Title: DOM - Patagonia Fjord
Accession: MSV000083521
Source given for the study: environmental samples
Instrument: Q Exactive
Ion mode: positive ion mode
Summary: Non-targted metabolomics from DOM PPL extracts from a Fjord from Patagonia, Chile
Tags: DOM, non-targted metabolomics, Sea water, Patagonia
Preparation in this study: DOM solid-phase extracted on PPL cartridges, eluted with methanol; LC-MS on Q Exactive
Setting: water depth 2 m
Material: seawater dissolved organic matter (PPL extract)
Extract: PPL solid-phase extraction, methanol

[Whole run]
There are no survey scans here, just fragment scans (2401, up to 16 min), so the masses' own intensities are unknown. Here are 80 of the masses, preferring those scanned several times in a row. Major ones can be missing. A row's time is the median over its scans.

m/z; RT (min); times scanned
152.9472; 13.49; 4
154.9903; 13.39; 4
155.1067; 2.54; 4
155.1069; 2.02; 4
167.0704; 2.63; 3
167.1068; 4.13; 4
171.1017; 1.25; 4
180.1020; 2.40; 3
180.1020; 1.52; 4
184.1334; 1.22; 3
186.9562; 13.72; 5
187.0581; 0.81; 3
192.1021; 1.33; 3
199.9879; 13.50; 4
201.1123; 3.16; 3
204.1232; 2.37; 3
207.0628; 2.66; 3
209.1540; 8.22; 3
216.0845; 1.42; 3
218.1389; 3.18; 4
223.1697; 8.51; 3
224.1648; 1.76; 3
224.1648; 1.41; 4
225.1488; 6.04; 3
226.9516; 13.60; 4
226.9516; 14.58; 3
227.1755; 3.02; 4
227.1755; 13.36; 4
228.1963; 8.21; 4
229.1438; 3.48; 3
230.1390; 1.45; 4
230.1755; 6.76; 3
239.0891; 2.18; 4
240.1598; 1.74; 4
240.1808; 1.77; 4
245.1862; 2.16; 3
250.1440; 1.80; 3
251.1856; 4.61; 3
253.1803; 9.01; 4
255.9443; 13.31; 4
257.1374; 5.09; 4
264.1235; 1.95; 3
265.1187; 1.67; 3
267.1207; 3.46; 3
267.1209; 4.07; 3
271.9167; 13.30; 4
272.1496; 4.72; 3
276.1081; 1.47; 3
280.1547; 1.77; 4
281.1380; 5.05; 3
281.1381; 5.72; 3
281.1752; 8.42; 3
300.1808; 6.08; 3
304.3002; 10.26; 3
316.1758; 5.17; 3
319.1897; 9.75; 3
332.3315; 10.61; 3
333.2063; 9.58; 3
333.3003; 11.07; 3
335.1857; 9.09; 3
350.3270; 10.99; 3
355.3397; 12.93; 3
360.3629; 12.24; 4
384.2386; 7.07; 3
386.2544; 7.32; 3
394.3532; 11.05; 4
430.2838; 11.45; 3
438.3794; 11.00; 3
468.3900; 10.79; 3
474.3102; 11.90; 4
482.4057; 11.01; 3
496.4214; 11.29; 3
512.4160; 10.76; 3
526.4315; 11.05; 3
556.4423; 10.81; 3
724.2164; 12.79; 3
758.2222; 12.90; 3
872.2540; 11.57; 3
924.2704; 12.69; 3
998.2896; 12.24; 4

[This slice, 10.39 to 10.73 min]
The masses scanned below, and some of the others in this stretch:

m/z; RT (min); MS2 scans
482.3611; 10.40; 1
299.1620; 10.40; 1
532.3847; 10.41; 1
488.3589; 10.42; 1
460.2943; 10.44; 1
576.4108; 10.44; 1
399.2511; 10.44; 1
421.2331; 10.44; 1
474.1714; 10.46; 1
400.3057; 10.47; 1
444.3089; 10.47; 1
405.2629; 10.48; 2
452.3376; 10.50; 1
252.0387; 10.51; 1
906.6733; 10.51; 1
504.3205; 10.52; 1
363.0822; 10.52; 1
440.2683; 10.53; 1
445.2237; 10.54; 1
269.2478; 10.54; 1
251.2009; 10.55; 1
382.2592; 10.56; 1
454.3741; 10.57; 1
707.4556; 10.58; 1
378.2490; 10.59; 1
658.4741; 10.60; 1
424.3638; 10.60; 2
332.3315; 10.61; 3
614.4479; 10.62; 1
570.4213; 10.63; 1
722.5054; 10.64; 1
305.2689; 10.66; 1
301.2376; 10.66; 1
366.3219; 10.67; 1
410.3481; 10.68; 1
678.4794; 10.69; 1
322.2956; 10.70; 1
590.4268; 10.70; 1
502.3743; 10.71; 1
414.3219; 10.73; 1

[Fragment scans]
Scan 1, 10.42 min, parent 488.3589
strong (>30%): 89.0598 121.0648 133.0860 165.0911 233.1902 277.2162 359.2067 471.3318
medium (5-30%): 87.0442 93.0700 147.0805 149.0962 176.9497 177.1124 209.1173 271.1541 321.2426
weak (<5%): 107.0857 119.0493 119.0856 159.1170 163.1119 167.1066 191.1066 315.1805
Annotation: [M+NH4]+ of C26H46O7, probably CC(C)(C)CC(C)(C)c1ccc(OCCOCCOCCOCCOCCOCCO)cc1. Likely class: Benzene and substituted derivatives.
Peaks:
  87.0442 = C4H7O2+
  93.0700 = C7H9+
  121.0648 = C8H9O+
  147.0805 = C10H11O+
  165.0911 = C10H13O2+
  209.1173 = C12H17O3+
  233.1902 = C16H25O+ from *CCOc1ccc(C(C)(C)CC(C)(C)C)cc1
  271.1541 = C14H23O5+
  315.1805 = C16H27O6+
  359.2067 = C18H31O7+ from *c1ccc(OCCOCCOCCOCCOCCOCCO)cc1
  471.3318 = C26H47O7+
Ranked candidates for C26H46O7 [M+NH4]+:
  CC(C)(C)CC(C)(C)c1ccc(OCCOCCOCCOCCOCCOCCO)cc1 (0.77)
  not listed (0.23)

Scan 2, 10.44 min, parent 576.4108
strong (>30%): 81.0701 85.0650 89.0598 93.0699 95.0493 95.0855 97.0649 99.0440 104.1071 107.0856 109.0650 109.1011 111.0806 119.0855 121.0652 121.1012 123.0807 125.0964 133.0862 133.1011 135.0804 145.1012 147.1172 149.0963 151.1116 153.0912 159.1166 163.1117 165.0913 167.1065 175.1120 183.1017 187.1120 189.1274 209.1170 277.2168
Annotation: Composition C30H58NO9+; not identified further. A better scan would help confirm this.
Peaks:
  81.0701 = C6H9+
  85.0650 = C5H9O+
  89.0598 = C4H9O2+
  93.0699 = C7H9+
  95.0493 = C6H7O+
  95.0855 = C7H11+
  97.0649 = C6H9O+
  99.0440 = C5H7O2+
  107.0856 = C8H11+
  109.0650 = C7H9O+
  109.1011 = C8H13+
  111.0806 = C7H11O+
  119.0855 = C9H11+
  121.0652 = C8H9O+
  125.0964 = C8H13O+
  145.1012 = C11H13+
  147.1172 = C11H15+
  151.1116 = C10H15O+
  153.0912 = C9H13O2+
  159.1166 = C12H15+
  163.1117 = C11H15O+
  165.0913 = C10H13O2+
  167.1065 = C10H15O2+
  175.1120 = C12H15O+
  183.1017 = C10H15O3+
  187.1120 = C13H15O+
  189.1274 = C13H17O+
  209.1170 = C12H17O3+
  277.2168 = C18H29O2+

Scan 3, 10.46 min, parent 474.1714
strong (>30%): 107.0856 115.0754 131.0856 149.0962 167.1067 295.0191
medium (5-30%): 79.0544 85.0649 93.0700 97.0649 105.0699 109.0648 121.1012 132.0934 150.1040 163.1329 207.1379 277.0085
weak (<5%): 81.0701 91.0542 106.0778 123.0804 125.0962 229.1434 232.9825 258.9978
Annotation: By mass alone: 167.1067 C10H15O2+, 163.1329 C8H19O3+, 131.0856 C10H11+, 115.0754 C6H11O2+, 109.0648 C7H9O+, 107.0856 C8H11+, 105.0699 C8H9+, 97.0649 C6H9O+, 93.0700 C7H9+, 85.0649 C5H9O+, 79.0544 C6H7+.

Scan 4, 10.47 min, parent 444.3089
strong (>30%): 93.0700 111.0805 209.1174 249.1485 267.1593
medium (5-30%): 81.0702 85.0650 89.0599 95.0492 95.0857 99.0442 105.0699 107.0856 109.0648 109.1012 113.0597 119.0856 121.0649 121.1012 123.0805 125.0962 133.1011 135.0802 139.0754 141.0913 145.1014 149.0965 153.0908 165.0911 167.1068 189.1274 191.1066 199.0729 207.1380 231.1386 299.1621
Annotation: By mass alone: 167.1068 C10H15O2+, 165.0911 C10H13O2+, 145.1014 C11H13+, 141.0913 C8H13O2+, 139.0754 C8H11O2+, 125.0962 C8H13O+, 121.0649 C8H9O+, 119.0856 C9H11+, 113.0597 C6H9O2+, 111.0805 C7H11O+, 109.1012 C8H13+, 109.0648 C7H9O+, 107.0856 C8H11+, 105.0699 C8H9+, 99.0442 C5H7O2+, 95.0857 C7H11+, 95.0492 C6H7O+, 93.0700 C7H9+, 89.0599 C4H9O2+, 85.0650 C5H9O+, 81.0702 C6H9+.

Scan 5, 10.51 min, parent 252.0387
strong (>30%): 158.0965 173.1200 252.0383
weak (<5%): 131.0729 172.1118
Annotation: Ranked ion formulas (unconfirmed): C12H15BrN+ 0.90. Top candidate: [M+H]+ of C12H14BrN. Under C12H15BrN+: fragment formulas: 172.1118 C12H14N+, 158.0965 C11H12N+.

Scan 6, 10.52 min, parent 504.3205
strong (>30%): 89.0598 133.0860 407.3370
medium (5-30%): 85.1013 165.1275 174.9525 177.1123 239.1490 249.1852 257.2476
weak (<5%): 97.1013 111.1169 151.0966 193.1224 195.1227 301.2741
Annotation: [M+NH4]+ of C22H46O9S; probably C12-alkyl-5-ethoxy-sulfate, CCCCCCCCCCCCOCCOCCOCCOCCOCCOS(=O)(=O)O or a near isomer. Likely class: Organic sulfuric acids and derivatives.
Peaks:
  85.1013 = C6H13+
  89.0598 = C4H9O2+
  97.1013 = C7H13+
  151.0966 = C6H15O4+
  165.1275 = C11H17O+
  177.1123 = C8H17O4+
  239.1490 = C10H23O6+
  249.1852 = C16H25O2+
  257.2476 = C16H33O2+
  301.2741 = C18H37O3+
  407.3370 = C22H47O6+

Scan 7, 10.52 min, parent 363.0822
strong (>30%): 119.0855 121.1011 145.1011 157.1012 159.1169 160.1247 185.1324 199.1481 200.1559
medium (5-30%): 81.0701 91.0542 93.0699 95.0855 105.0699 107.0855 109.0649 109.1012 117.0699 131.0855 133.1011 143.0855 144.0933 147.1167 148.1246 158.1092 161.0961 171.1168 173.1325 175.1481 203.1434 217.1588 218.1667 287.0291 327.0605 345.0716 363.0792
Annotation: Ranked ion formulas (unconfirmed): C19H20ClO3S+ 0.43. Mass differences fit H2O to 345.0716, 2 H2O to 327.0605. By mass alone: 159.1169 C12H15+, 157.1012 C12H13+, 147.1167 C11H15+, 145.1011 C11H13+, 143.0855 C11H11+, 131.0855 C10H11+, 119.0855 C9H11+, 117.0699 C9H9+, 109.1012 C8H13+, 109.0649 C7H9O+, 107.0855 C8H11+, 105.0699 C8H9+, 95.0855 C7H11+, 93.0699 C7H9+, 91.0542 C7H7+, 81.0701 C6H9+.

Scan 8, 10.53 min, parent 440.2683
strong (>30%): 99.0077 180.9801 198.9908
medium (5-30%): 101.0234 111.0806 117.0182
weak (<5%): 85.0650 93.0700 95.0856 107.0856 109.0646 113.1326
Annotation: Tentatively Docusate, CCCCC(CC)COC(=O)CC(C(=O)OCC(CC)CCCC)S(=O)(=O)O (C20H38O7S, [M+NH4]+). Likely class: Fatty Acyls.
Peaks:
  95.0856 = C7H11+
  99.0077 = C4H3O3+
  101.0234 = C4H5O3+
  111.0806 = C7H11O+
  117.0182 = C4H5O4+
  180.9801 = C4H5O6S+
  198.9908 = C4H7O7S+
Ranked candidates for C20H38O7S [M+NH4]+:
  Docusate, CCCCC(CC)COC(=O)CC(C(=O)OCC(CC)CCCC)S(=O)(=O)O (0.63)
  1,4-di(octan-3-yloxy)-1,4-dioxobutane-2-sulfonic acid, CCCCCC(CC)OC(=O)CC(C(=O)OC(CC)CCCCC)S(=O)(=O)O (0.04)
  1,4-dioctoxy-1,4-dioxobutane-2-sulfonic acid, CCCCCCCCOC(=O)CC(C(=O)OCCCCCCCC)S(=O)(=O)O (0.03)
  not listed (0.30)

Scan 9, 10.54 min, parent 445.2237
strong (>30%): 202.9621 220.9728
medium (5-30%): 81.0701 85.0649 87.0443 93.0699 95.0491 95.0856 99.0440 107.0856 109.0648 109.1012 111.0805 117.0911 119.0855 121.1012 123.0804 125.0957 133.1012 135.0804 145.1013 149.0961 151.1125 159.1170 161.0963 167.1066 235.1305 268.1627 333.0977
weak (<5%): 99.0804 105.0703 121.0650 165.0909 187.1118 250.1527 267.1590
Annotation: Appears at about the same time as scan 8, and the two masses fit one molecule, C20H38O7S, as [M+NH4]+ there and [M+Na]+ here. Tentatively Docusate, CCCCC(CC)COC(=O)CC(C(=O)OCC(CC)CCCC)S(=O)(=O)O or a related isomer (C20H38O7S, [M+Na]+).
Peaks:
  81.0701 = C6H9+
  85.0649 = C5H9O+
  87.0443 = C4H7O2+
  93.0699 = C7H9+
  95.0491 = C6H7O+
  95.0856 = C7H11+
  99.0440 = C5H7O2+
  99.0804 = C6H11O+
  105.0703 = C8H9+
  107.0856 = C8H11+
  109.0648 = C7H9O+
  109.1012 = C8H13+
  111.0805 = C7H11O+
  117.0911 = C6H13O2+
  119.0855 = C9H11+
  121.0650 = C8H9O+
  125.0957 = C8H13O+
  145.1013 = C11H13+
  151.1125 = C10H15O+
  159.1170 = C12H15+
  161.0963 = C11H13O+
  165.0909 = C10H13O2+
  167.1066 = C10H15O2+
  187.1118 = C13H15O+
  202.9621 = C4H4NaO6S+
  220.9728 = C4H6NaO7S+
  235.1305 = C12H20NaO3+
  333.0977 = C12H22NaO7S+
Ranked candidates for C20H38O7S [M+Na]+:
  Docusate, CCCCC(CC)COC(=O)CC(C(=O)OCC(CC)CCCC)S(=O)(=O)O (0.30)
  1,4-di(octan-3-yloxy)-1,4-dioxobutane-2-sulfonic acid, CCCCCC(CC)OC(=O)CC(C(=O)OC(CC)CCCCC)S(=O)(=O)O (0.05)
  1,4-di(octan-2-yloxy)-1,4-dioxobutane-2-sulfonic acid, CCCCCCC(C)OC(=O)CC(C(=O)OC(C)CCCCCC)S(=O)(=O)O (0.04)
  CCCCCC(C)(C)OC(=O)CC(C(=O)OC(C)(C)CCCCC)S(=O)(=O)O (0.04)
  not listed (0.57)

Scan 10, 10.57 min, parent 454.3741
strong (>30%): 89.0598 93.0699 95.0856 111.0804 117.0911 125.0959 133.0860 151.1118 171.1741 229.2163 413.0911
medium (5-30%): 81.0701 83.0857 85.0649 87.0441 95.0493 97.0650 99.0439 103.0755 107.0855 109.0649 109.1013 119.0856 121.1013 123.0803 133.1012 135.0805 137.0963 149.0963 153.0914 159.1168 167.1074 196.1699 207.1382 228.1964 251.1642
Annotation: Composition C23H52NO7+; not identified further. Likely class: Organooxygen compounds. A better scan would help confirm this.
Peaks:
  81.0701 = C6H9+
  83.0857 = C6H11+
  85.0649 = C5H9O+
  87.0441 = C4H7O2+
  89.0598 = C4H9O2+
  93.0699 = C7H9+
  95.0493 = C6H7O+
  95.0856 = C7H11+
  97.0650 = C6H9O+
  99.0439 = C5H7O2+
  103.0755 = C5H11O2+
  107.0855 = C8H11+
  109.0649 = C7H9O+
  109.1013 = C8H13+
  111.0804 = C7H11O+
  117.0911 = C6H13O2+
  119.0856 = C9H11+
  125.0959 = C8H13O+
  137.0963 = C9H13O+
  151.1118 = C10H15O+
  153.0914 = C9H13O2+
  159.1168 = C12H15+
  167.1074 = C10H15O2+
  171.1741 = C11H23O+
  196.1699 = C12H22NO+
  207.1382 = C13H19O2+
  228.1964 = C13H26NO2+
  229.2163 = C14H29O2+

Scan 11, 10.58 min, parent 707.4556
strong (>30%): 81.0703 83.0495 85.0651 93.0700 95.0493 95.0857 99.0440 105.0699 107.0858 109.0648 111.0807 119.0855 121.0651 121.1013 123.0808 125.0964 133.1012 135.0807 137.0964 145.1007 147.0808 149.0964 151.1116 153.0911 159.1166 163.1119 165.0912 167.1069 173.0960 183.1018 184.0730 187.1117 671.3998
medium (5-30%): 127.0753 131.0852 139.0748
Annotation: By mass alone: 167.1069 C10H15O2+, 165.0912 C10H13O2+, 163.1119 C11H15O+, 159.1166 C12H15+, 153.0911 C9H13O2+, 151.1116 C10H15O+, 137.0964 C9H13O+, 131.0852 C10H11+, 127.0753 C7H11O2+, 125.0964 C8H13O+, 121.0651 C8H9O+, 119.0855 C9H11+, 111.0807 C7H11O+, 109.0648 C7H9O+, 107.0858 C8H11+, 105.0699 C8H9+, 99.0440 C5H7O2+, 95.0857 C7H11+, 95.0493 C6H7O+, 93.0700 C7H9+, 85.0651 C5H9O+, 83.0495 C5H7O+, 81.0703 C6H9+.

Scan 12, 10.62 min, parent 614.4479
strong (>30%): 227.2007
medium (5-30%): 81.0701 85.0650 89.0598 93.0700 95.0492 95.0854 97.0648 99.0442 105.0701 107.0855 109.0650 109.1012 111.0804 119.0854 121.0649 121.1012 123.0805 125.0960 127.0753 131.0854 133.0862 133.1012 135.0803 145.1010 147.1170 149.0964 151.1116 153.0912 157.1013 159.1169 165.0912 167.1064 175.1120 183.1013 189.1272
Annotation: [M+NH4]+ of C30H60O11; probably CCCCCCCCCCCC(=O)OCCOCCOCCOCCOCCOCCOCCOCCOCCO or a near isomer.
Peaks:
  81.0701 = C6H9+
  85.0650 = C5H9O+
  89.0598 = C4H9O2+
  93.0700 = C7H9+
  95.0492 = C6H7O+
  95.0854 = C7H11+
  97.0648 = C6H9O+
  99.0442 = C5H7O2+
  105.0701 = C8H9+
  107.0855 = C8H11+
  109.0650 = C7H9O+
  109.1012 = C8H13+
  111.0804 = C7H11O+
  119.0854 = C9H11+
  121.0649 = C8H9O+
  125.0960 = C8H13O+
  127.0753 = C7H11O2+
  131.0854 = C10H11+
  145.1010 = C11H13+
  147.1170 = C11H15+
  151.1116 = C10H15O+
  153.0912 = C9H13O2+
  157.1013 = C12H13+
  159.1169 = C12H15+
  165.0912 = C10H13O2+
  167.1064 = C10H15O2+
  175.1120 = C12H15O+
  183.1013 = C10H15O3+
  189.1272 = C13H17O+
  227.2007 = C14H27O2+

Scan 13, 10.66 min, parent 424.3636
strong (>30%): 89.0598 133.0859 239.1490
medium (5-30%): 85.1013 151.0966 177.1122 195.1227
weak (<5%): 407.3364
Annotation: [M+NH4]+ of C22H46O6; probably Laureth-5, CCCCCCCCCCCCOCCOCCOCCOCCOCCO or a near isomer.
Peaks:
  85.1013 = C6H13+
  151.0966 = C6H15O4+
  195.1227 = C8H19O5+
  239.1490 = C10H23O6+

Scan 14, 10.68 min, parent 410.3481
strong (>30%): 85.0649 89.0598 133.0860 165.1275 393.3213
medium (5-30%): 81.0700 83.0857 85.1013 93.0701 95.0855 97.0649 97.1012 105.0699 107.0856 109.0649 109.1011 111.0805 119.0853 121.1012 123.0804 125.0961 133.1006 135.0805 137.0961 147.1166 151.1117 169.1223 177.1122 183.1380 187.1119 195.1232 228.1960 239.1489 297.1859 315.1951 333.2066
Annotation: Ion C21H48NO6+, likely [M+NH4]+ of C21H44O6; structure open. Likely class: Organooxygen compounds.
Peaks:
  81.0700 = C6H9+
  83.0857 = C6H11+
  85.0649 = C5H9O+
  85.1013 = C6H13+
  93.0701 = C7H9+
  95.0855 = C7H11+
  97.0649 = C6H9O+
  97.1012 = C7H13+
  105.0699 = C8H9+
  107.0856 = C8H11+
  109.0649 = C7H9O+
  109.1011 = C8H13+
  111.0805 = C7H11O+
  119.0853 = C9H11+
  125.0961 = C8H13O+
  137.0961 = C9H13O+
  147.1166 = C11H15+
  151.1117 = C10H15O+
  165.1275 = C11H17O+
  169.1223 = C10H17O2+
  183.1380 = C11H19O2+
  195.1232 = C8H19O5+
  239.1489 = C10H23O6+
  393.3213 = C21H45O6+
Ranked candidates for C21H44O6 [M+NH4]+:
  2-[2-[2-[2-(2-undecoxyethoxy)ethoxy]ethoxy]ethoxy]ethanol, CCCCCCCCCCCOCCOCCOCCOCCOCCO (0.38)
  not listed (0.62)

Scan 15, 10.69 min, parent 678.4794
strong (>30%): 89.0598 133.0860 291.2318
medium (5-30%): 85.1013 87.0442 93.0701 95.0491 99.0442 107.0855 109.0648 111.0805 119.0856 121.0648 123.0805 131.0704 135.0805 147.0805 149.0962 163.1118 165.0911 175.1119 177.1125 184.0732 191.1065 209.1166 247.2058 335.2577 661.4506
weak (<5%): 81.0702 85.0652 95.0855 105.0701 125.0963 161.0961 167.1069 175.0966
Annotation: Tentatively CCCCCCCCCc1ccc(OCCOCCOCCOCCOCCOCCOCCOCCOCCOCCO)cc1 or a related isomer (C35H64O11, [M+NH4]+).
Peaks:
  81.0702 = C6H9+
  85.0652 = C5H9O+
  85.1013 = C6H13+
  87.0442 = C4H7O2+
  89.0598 = C4H9O2+
  93.0701 = C7H9+
  95.0491 = C6H7O+
  95.0855 = C7H11+
  99.0442 = C5H7O2+
  105.0701 = C8H9+
  107.0855 = C8H11+
  109.0648 = C7H9O+
  111.0805 = C7H11O+
  119.0856 = C9H11+
  121.0648 = C8H9O+
  125.0963 = C8H13O+
  131.0704 = C6H11O3+
  147.0805 = C10H11O+
  161.0961 = C11H13O+
  163.1118 = C11H15O+
  165.0911 = C10H13O2+
  167.1069 = C10H15O2+
  175.0966 = C8H15O4+
  175.1119 = C12H15O+
  177.1125 = C8H17O4+
  191.1065 = C12H15O2+
  209.1166 = C12H17O3+
  247.2058 = C17H27O+
  291.2318 = C19H31O2+
  335.2577 = C21H35O3+
  661.4506 = C35H65O11+
Ranked candidates for C35H64O11 [M+NH4]+:
  CCCCCCCCCc1ccc(OCCOCCOCCOCCOCCOCCOCCOCCOCCOCCO)cc1 (0.17)
  CCCCCCC(C)(C)c1ccc(OCCOCCOCCOCCOCCOCCOCCOCCOCCOCCO)cc1 (0.14)
  CC(C)CC(C)CC(C)c1ccc(OCCOCCOCCOCCOCCOCCOCCOCCOCCOCCO)cc1 (0.06)
  not listed (0.63)

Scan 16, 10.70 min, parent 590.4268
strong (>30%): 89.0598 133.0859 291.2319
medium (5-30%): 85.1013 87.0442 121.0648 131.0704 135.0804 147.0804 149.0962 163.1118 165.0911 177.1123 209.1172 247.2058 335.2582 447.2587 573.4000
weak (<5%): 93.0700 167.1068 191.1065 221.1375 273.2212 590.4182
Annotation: Tentatively CCCCCCCCCc1ccc(OCCOCCOCCOCCOCCOCCOCCOCCO)cc1 or a related isomer (C31H56O9, [M+NH4]+). Likely class: Phenol ethers.
Peaks:
  85.1013 = C6H13+
  87.0442 = C4H7O2+
  93.0700 = C7H9+
  121.0648 = C8H9O+
  131.0704 = C6H11O3+
  147.0804 = C10H11O+
  163.1118 = C11H15O+
  165.0911 = C10H13O2+
  191.1065 = C12H15O2+
  209.1172 = C12H17O3+
  247.2058 = C17H27O+
  291.2319 = C19H31O2+
  447.2587 = C22H39O9+
  573.4000 = C31H57O9+
Ranked candidates for C31H56O9 [M+NH4]+:
  CCCCCCCCCc1ccc(OCCOCCOCCOCCOCCOCCOCCOCCO)cc1 (0.30)
  CCCCCCC(C)(C)c1ccc(OCCOCCOCCOCCOCCOCCOCCOCCO)cc1 (0.20)
  not listed (0.50)

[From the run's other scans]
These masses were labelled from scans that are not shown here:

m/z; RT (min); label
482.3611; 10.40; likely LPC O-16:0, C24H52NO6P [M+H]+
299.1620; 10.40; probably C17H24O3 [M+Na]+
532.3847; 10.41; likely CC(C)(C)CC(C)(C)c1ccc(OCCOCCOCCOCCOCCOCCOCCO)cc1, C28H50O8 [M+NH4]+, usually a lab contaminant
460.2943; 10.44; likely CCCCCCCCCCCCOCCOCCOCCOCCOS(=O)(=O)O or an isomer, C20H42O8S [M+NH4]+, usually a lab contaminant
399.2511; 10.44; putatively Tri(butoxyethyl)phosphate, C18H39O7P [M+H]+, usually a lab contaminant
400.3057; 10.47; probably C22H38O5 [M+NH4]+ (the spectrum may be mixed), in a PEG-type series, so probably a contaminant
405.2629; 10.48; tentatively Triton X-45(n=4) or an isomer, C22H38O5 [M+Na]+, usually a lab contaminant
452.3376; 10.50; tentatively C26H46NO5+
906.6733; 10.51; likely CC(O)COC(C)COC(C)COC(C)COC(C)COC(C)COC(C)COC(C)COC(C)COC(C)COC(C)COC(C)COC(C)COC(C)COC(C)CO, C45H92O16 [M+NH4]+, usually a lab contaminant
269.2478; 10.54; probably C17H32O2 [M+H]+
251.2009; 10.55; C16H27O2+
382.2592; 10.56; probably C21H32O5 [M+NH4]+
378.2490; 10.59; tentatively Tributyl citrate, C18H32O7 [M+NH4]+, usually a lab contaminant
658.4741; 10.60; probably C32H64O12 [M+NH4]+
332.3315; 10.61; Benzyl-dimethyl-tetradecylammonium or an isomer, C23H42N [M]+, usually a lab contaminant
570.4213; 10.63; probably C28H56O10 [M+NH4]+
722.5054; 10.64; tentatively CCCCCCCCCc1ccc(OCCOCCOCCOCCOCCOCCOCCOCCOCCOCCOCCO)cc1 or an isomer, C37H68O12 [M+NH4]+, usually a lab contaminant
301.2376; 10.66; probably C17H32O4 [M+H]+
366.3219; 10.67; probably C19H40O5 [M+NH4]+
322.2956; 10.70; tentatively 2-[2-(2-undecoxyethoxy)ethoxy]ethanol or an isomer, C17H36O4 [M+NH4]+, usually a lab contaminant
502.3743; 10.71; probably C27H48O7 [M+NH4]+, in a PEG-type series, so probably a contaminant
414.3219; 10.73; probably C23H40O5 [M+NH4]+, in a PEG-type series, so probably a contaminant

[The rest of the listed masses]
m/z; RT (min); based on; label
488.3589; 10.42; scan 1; likely CC(C)(C)CC(C)(C)c1ccc(OCCOCCOCCOCCOCCOCCO)cc1, C26H46O7 [M+NH4]+, usually a lab contaminant
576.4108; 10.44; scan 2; probably C30H58NO9+, in a PEG-type series, so probably a contaminant
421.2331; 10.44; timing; probably [M+Na]+ of the molecule that gives 399.2511 (putatively Tri(butoxyethyl)phosphate), usually a lab contaminant
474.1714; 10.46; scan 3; unassigned
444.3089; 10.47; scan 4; unassigned
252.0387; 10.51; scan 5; unassigned
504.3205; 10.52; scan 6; likely C12-alkyl-5-ethoxy-sulfate or an isomer, C22H46O9S [M+NH4]+, usually a lab contaminant
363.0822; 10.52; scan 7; unassigned
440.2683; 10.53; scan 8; tentatively Docusate, C20H38O7S [M+NH4]+, usually a lab contaminant
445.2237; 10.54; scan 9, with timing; probably [M+Na]+ of the molecule that gives 440.2683 (tentatively Docusate), usually a lab contaminant
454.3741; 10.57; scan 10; probably C23H52NO7+
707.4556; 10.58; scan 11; unassigned
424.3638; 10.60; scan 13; likely Laureth-5 or an isomer, C22H46O6 [M+NH4]+, usually a lab contaminant
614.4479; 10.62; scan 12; likely CCCCCCCCCCCC(=O)OCCOCCOCCOCCOCCOCCOCCOCCOCCO or an isomer, C30H60O11 [M+NH4]+, usually a lab contaminant
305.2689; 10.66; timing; probably [M+H]+ of the molecule that gives 322.2956 (tentatively 2-[2-(2-undecoxyethoxy)ethoxy]ethanol or an isomer), usually a lab contaminant
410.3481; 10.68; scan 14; probably C21H44O6 [M+NH4]+
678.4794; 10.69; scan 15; tentatively CCCCCCCCCc1ccc(OCCOCCOCCOCCOCCOCCOCCOCCOCCOCCO)cc1 or an isomer, C35H64O11 [M+NH4]+, usually a lab contaminant
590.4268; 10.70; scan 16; tentatively CCCCCCCCCc1ccc(OCCOCCOCCOCCOCCOCCOCCOCCO)cc1 or an isomer, C31H56O9 [M+NH4]+, usually a lab contaminant

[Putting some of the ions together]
- At 10.44 min, 2 masses probably come from one molecule, putatively Tri(butoxyethyl)phosphate (C18H39O7P), usually a lab contaminant: 399.2511 [M+H]+ and 421.2331 [M+Na]+.
- At 10.53 min, 2 masses probably come from one molecule, tentatively Docusate (C20H38O7S), usually a lab contaminant: 440.2683 [M+NH4]+ and 445.2237 [M+Na]+.
- At 10.70 min, 2 masses probably come from one molecule, tentatively 2-[2-(2-undecoxyethoxy)ethoxy]ethanol or an isomer (C17H36O4), usually a lab contaminant: 322.2956 [M+NH4]+ and 305.2689 [M+H]+.